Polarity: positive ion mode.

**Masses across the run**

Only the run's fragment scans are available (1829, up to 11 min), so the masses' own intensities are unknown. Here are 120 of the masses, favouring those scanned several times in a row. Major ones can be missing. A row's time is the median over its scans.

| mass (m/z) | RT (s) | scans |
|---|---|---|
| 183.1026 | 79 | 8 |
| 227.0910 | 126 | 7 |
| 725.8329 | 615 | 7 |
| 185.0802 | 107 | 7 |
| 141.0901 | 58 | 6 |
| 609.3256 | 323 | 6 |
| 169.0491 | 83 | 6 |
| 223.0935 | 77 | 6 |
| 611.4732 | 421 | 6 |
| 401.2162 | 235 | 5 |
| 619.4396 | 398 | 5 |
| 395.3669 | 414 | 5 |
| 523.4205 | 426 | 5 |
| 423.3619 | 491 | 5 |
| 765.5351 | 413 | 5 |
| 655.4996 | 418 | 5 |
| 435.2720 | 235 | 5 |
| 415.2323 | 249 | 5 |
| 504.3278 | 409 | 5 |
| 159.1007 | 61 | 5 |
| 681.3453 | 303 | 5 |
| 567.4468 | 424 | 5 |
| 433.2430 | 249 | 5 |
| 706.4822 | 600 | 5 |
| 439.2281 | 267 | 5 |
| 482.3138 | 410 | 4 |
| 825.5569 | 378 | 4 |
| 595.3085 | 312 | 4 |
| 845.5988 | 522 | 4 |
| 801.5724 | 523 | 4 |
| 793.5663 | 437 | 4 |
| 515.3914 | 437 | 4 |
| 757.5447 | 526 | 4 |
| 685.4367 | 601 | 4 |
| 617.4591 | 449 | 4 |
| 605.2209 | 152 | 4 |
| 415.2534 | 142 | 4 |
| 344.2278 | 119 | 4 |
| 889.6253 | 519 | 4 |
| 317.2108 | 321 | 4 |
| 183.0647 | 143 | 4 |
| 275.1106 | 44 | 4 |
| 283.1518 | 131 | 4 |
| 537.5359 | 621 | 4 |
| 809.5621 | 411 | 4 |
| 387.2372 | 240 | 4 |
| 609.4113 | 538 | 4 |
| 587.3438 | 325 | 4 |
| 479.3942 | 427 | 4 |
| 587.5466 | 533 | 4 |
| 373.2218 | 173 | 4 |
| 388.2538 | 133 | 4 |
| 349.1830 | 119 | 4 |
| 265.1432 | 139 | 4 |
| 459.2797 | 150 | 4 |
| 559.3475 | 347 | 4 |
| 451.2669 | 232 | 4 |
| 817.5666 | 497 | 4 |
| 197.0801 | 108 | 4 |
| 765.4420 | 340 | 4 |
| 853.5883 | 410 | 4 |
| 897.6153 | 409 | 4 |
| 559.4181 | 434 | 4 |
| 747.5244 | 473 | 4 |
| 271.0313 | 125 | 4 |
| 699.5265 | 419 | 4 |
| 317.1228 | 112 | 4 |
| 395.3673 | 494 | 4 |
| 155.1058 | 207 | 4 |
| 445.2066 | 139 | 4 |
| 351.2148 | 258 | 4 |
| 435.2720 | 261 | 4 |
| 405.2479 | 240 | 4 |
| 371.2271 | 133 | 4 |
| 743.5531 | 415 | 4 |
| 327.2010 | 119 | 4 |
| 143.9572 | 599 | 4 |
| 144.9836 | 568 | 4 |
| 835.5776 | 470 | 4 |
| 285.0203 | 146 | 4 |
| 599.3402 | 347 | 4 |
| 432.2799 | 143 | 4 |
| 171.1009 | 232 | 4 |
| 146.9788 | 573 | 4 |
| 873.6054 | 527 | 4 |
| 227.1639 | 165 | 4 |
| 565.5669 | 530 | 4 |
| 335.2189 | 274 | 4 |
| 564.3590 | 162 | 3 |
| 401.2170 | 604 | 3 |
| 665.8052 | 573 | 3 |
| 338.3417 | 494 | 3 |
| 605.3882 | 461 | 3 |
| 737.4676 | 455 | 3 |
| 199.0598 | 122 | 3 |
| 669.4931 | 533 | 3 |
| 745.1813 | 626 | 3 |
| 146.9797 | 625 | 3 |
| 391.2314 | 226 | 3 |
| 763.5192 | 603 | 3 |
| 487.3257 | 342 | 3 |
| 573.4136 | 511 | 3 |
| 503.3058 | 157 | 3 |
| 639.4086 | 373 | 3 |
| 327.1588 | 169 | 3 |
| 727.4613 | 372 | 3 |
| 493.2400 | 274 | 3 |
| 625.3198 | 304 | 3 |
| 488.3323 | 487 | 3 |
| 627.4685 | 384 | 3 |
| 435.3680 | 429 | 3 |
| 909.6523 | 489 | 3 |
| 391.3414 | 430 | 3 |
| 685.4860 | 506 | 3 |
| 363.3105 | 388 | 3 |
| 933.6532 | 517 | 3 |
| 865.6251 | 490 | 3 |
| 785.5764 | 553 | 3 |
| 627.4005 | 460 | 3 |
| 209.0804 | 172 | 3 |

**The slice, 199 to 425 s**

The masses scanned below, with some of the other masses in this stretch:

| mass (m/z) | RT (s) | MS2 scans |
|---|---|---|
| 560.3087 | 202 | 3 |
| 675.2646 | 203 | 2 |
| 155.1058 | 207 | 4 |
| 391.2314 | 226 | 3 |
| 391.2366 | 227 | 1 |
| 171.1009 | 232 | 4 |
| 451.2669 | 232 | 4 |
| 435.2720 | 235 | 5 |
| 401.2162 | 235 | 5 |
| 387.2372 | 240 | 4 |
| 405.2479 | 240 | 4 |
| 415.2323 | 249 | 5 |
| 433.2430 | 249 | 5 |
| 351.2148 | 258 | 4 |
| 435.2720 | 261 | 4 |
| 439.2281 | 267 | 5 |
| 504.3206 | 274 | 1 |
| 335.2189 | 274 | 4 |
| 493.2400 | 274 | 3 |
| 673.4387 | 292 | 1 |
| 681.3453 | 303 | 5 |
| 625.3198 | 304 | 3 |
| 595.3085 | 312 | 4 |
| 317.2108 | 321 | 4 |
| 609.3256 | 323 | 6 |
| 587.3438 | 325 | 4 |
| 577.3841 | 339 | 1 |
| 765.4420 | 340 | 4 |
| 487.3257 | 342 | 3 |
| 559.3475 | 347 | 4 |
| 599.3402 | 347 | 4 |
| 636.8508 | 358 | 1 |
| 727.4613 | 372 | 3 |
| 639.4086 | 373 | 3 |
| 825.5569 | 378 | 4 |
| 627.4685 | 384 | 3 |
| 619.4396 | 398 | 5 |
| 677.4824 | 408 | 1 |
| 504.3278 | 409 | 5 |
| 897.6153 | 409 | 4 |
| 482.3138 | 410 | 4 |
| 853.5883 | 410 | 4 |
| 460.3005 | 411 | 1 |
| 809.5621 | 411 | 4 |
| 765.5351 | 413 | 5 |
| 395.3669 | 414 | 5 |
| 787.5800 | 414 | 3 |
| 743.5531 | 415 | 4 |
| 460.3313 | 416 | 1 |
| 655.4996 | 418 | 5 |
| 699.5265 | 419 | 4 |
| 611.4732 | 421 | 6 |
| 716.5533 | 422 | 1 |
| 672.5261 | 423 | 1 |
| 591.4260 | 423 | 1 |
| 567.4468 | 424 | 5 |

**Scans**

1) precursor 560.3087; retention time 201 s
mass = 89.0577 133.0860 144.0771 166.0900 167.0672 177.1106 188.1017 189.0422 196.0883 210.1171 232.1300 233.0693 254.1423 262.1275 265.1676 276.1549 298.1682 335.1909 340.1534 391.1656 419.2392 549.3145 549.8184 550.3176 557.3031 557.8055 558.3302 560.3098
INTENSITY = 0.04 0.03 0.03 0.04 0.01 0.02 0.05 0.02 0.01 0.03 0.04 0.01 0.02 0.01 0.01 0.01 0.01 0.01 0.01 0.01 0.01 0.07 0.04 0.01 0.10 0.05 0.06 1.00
By mass alone: 133.0860 C6H13O3+. Commonly read as 133.0860 (polyethylene glycol unit), though other structures fit.

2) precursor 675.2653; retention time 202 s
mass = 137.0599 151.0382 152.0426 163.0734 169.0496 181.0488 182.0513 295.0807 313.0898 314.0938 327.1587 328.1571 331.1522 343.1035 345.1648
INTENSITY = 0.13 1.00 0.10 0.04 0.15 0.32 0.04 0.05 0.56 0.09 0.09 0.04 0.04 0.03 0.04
Tentatively COc1cc(CC(CO)C(CO)Cc2ccc(OC3OC(COC(=O)c4ccc(O)c(OC)c4)C(O)C(O)C3O)c(OC)c2)ccc1O or a related isomer (C34H42O14, [M+H]+).

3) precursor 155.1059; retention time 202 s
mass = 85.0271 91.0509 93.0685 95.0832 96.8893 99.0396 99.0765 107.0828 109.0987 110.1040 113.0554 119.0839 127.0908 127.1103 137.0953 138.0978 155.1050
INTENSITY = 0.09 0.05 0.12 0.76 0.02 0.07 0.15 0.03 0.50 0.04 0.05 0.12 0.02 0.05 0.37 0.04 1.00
Neutral losses: H2O to 137.0953, 2 H2O to 119.0839, C2H4O2 to 95.0832. By mass alone: 137.0953 C9H13O+.

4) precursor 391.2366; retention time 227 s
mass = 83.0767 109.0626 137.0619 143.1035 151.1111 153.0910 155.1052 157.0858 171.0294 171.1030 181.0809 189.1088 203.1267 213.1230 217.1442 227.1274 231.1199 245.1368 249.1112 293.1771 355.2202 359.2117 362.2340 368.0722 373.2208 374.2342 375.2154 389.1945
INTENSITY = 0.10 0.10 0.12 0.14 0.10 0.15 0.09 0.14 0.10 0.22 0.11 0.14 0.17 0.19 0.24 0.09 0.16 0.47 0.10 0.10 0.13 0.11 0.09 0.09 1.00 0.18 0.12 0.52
By mass alone: 157.0858 C8H13O3+, 153.0910 C9H13O2+, 151.1111 C10H15O+.

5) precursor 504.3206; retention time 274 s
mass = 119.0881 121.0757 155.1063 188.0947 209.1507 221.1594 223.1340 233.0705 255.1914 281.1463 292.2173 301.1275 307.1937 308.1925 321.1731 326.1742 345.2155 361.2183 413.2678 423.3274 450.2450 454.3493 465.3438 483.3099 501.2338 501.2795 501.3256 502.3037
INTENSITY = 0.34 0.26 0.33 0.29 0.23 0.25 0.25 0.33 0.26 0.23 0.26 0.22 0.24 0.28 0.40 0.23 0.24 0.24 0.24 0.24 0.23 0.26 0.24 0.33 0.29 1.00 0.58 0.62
By mass alone: 155.1063 C9H15O2+, 121.0757 C7H9N2+.

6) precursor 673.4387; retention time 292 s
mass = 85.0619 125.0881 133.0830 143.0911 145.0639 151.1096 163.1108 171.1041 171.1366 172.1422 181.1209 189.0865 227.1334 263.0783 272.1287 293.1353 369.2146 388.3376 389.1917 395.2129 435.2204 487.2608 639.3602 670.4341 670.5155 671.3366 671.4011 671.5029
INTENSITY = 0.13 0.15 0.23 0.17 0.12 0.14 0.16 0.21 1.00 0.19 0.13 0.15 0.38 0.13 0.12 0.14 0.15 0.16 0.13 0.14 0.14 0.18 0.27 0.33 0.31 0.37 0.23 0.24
Unknown.

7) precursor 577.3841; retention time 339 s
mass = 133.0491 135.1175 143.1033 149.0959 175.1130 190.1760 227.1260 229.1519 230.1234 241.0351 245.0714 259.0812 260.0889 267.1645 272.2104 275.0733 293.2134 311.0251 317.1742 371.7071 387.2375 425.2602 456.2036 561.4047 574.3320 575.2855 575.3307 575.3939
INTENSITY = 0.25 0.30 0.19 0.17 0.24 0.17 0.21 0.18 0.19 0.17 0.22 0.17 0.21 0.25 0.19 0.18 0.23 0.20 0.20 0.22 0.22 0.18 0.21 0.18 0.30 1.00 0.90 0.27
By mass alone: 149.0959 C10H13O+, 133.0491 C5H9O4+.

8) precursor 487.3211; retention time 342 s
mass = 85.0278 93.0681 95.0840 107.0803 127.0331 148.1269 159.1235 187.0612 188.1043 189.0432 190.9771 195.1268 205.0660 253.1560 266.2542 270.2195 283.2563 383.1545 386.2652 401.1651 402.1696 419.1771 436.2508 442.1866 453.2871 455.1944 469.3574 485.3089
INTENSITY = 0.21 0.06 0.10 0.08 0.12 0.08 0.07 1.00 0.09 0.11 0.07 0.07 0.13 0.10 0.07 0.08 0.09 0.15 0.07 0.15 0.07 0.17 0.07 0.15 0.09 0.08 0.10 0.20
By mass alone: 159.1235 C6H15N4O+, 107.0803 C3H11N2O2+, 85.0278 C4H5O2+.

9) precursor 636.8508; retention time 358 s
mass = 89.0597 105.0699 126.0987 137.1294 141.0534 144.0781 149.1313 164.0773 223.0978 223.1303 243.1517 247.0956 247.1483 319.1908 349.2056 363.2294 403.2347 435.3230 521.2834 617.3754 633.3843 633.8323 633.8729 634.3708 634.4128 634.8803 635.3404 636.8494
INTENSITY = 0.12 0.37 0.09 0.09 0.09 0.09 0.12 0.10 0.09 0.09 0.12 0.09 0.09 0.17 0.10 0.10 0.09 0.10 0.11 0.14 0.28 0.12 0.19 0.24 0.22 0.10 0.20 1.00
By mass alone: 149.1313 C11H17+, 105.0699 C8H9+, 89.0597 C4H9O2+. Commonly read as 89.0597 (polyethylene glycol unit), though other structures fit.

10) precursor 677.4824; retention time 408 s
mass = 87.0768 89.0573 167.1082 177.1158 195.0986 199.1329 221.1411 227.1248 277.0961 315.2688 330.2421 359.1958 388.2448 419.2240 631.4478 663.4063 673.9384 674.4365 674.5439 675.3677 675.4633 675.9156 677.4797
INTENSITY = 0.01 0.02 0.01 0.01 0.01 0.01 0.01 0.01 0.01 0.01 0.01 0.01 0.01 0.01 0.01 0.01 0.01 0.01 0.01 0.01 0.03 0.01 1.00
Tentative composition C34H70NaO11+. This ion alone may not settle the call.

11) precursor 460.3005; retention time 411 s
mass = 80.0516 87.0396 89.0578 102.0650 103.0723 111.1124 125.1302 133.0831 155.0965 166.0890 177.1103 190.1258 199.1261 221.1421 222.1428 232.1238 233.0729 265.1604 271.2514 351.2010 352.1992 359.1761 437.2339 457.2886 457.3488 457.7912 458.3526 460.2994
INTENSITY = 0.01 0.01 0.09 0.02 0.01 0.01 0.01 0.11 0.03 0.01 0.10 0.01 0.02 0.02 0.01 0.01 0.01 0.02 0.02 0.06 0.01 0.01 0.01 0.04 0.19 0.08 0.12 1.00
By mass alone: 102.0650 C3H8N3O+.

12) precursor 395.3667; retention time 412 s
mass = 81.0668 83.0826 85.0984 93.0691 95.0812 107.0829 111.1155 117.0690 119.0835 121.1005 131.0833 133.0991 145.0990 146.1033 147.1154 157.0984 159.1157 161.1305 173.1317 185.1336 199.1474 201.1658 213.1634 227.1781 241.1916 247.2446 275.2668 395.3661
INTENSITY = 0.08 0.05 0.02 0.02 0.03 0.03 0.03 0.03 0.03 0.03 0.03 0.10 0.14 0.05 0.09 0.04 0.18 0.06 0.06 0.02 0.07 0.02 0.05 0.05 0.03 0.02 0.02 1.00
The ion is C29H47+. A better scan would help confirm this.

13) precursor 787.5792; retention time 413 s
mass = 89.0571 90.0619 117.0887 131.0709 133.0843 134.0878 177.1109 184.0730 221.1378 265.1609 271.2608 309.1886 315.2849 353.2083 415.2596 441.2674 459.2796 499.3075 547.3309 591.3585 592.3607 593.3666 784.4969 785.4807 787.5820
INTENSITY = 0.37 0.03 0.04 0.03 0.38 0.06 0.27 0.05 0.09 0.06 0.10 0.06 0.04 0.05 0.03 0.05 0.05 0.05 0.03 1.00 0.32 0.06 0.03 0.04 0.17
Ion C40H83O14+, likely [M+H]+ of C40H82O14; structure open. A better scan would help confirm this.
Possible structures for C40H82O14 [M+H]+ (probability):
  CCCCCCCCCCCCCCOCCOCCOCCOCCOCCOCCOCCOCCOCCOCCOCCOCCOCCO: 0.22
  other: 0.78

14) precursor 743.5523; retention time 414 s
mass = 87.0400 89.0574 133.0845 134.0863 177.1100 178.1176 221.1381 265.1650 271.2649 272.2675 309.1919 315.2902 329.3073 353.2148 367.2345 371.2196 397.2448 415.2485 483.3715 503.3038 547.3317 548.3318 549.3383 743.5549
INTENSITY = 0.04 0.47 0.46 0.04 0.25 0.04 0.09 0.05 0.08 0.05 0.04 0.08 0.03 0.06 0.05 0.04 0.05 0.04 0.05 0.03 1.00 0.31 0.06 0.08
Tentative composition C38H79O13+. A better scan would help confirm this.
Possible structures for C38H78O13 [M+H]+ (probability):
  CCCCCCCCCCCCCCOCCOCCOCCOCCOCCOCCOCCOCCOCCOCCOCCOCCO: 0.14
  other: 0.86

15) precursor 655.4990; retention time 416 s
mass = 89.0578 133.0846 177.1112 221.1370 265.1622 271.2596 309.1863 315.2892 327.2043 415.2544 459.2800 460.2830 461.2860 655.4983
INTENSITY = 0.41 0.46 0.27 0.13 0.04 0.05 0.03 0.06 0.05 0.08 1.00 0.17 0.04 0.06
Tentative composition C34H71O11+. Likely class: Organooxygen compounds. A better scan would help confirm this.
Possible structures for C34H70O11 [M+H]+ (probability):
  CCCCCCCCCCCCCCOCCOCCOCCOCCOCCOCCOCCOCCOCCOCCO: 0.27
  other: 0.73

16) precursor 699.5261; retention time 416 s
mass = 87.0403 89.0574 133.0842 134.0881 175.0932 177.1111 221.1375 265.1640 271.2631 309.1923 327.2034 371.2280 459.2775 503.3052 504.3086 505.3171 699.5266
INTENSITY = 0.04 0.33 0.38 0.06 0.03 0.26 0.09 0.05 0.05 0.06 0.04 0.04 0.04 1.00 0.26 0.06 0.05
Tentative composition C36H75O12+. A better scan would help confirm this.
Possible structures for C36H74O12 [M+H]+ (probability):
  CCCCCCCCCCCCCCOCCOCCOCCOCCOCCOCCOCCOCCOCCOCCOCCO: 0.13
  other: 0.87

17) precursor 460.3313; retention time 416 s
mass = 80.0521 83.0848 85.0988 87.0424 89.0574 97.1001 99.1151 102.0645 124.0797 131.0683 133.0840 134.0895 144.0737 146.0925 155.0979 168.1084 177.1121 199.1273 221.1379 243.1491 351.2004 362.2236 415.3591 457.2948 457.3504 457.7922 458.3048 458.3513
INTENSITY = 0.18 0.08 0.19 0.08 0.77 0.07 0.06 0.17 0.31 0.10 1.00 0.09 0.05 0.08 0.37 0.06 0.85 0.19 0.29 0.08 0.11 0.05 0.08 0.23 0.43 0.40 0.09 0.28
By mass alone: 97.1001 C7H13+, 83.0848 C6H11+.

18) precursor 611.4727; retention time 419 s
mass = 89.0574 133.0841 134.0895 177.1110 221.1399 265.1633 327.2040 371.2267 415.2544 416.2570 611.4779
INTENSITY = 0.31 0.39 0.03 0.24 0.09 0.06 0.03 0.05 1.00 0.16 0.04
Tentative composition C32H67O10+. A better scan would help confirm this.

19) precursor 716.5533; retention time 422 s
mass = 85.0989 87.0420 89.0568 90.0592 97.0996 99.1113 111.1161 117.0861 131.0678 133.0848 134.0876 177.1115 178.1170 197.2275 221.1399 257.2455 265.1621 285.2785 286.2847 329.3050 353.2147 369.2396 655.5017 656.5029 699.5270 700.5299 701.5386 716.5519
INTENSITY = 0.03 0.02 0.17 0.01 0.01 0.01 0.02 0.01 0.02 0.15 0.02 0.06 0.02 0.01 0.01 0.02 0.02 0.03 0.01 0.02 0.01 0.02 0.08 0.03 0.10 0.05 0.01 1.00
Tentative composition C36H78NO12+. A better scan would help confirm this.

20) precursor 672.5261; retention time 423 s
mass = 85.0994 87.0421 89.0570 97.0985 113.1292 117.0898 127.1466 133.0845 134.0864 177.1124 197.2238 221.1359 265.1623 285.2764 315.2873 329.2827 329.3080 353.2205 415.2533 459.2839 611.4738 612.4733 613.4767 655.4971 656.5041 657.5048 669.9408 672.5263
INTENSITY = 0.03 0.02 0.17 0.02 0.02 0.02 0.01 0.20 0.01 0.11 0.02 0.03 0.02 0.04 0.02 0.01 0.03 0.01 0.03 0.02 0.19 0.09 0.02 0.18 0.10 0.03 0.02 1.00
Neutral losses: NH3 to 655.4971. Tentative composition C34H74NO11+. A better scan would help confirm this.

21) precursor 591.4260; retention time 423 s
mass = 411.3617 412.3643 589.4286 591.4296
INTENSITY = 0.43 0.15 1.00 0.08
Neutral losses: C6H12O6 to 411.3617. Ion C35H59O7+, likely [M+H]+ of C35H58O7; structure open. Much of the strong signal is not assigned to this ion.

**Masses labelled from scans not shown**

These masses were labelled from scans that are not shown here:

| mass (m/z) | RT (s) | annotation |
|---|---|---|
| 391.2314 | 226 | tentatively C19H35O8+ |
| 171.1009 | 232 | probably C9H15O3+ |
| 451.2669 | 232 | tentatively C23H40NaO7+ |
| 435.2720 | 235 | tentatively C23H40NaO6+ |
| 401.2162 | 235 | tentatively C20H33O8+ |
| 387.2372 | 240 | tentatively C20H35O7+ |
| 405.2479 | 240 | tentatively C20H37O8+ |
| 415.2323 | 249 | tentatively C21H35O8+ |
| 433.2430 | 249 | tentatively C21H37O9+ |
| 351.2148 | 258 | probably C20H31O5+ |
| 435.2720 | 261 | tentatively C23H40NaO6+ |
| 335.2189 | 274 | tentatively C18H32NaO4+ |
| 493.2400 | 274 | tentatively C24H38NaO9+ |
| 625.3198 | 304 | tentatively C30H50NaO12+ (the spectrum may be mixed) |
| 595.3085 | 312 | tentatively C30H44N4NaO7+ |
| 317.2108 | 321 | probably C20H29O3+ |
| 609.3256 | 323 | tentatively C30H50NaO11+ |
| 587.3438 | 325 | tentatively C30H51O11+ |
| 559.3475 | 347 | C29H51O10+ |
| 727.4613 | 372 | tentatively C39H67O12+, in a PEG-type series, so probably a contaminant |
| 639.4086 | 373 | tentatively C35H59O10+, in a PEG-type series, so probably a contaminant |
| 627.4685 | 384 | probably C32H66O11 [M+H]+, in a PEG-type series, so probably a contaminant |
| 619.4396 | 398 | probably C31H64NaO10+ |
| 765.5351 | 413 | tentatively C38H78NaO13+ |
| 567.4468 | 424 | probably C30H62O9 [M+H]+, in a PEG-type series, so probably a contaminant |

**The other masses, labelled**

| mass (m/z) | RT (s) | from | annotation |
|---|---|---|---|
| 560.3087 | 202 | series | probably an ethoxylated polymer, in a series 44.026 Da apart in neutral mass |
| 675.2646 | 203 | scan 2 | tentatively COc1cc(CC(CO)C(CO)Cc2ccc(OC3OC(COC(=O)c4ccc(O)c(OC)c4)C(O)C(O)C3O)c(OC)c2)ccc1O or an isomer, C34H42O14 [M+H]+ |
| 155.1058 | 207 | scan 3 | unknown |
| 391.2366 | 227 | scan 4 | unknown |
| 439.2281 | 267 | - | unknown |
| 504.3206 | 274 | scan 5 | unknown |
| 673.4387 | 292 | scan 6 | unknown |
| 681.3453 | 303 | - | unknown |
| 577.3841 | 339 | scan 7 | unknown |
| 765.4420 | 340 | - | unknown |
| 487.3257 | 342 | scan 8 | unknown |
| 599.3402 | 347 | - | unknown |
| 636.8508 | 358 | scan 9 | unknown |
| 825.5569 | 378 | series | probably an ethoxylated polymer, in a series 44.026 Da apart in neutral mass |
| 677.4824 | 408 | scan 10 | tentatively C34H70NaO11+ |
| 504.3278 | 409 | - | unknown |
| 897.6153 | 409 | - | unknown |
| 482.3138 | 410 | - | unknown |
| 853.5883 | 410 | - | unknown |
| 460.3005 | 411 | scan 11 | unknown |
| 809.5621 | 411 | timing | probably [M+Na]+ of the molecule that gives 787.5800 (C40H82O14), in a PEG-type series, so probably a contaminant |
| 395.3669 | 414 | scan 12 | probably C29H47+ |
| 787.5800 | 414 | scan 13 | probably C40H82O14 [M+H]+, in a PEG-type series, so probably a contaminant |
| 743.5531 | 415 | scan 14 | tentatively C38H79O13+, in a PEG-type series, so probably a contaminant |
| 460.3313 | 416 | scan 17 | unknown |
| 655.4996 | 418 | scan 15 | tentatively C34H71O11+, in a PEG-type series, so probably a contaminant |
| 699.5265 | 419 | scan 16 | tentatively C36H75O12+, in a PEG-type series, so probably a contaminant |
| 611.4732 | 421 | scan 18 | tentatively C32H67O10+, in a PEG-type series, so probably a contaminant |
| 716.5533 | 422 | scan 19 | tentatively C36H78NO12+ |
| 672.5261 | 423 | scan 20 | tentatively C34H74NO11+ |
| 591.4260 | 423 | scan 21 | probably C35H58O7 [M+H]+ (the spectrum may be mixed) |

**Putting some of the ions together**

- At 414 s, 2 masses probably come from one molecule, C40H82O14, in a PEG-type series, so probably a contaminant: 787.5800 [M+H]+ and 809.5621 [M+Na]+.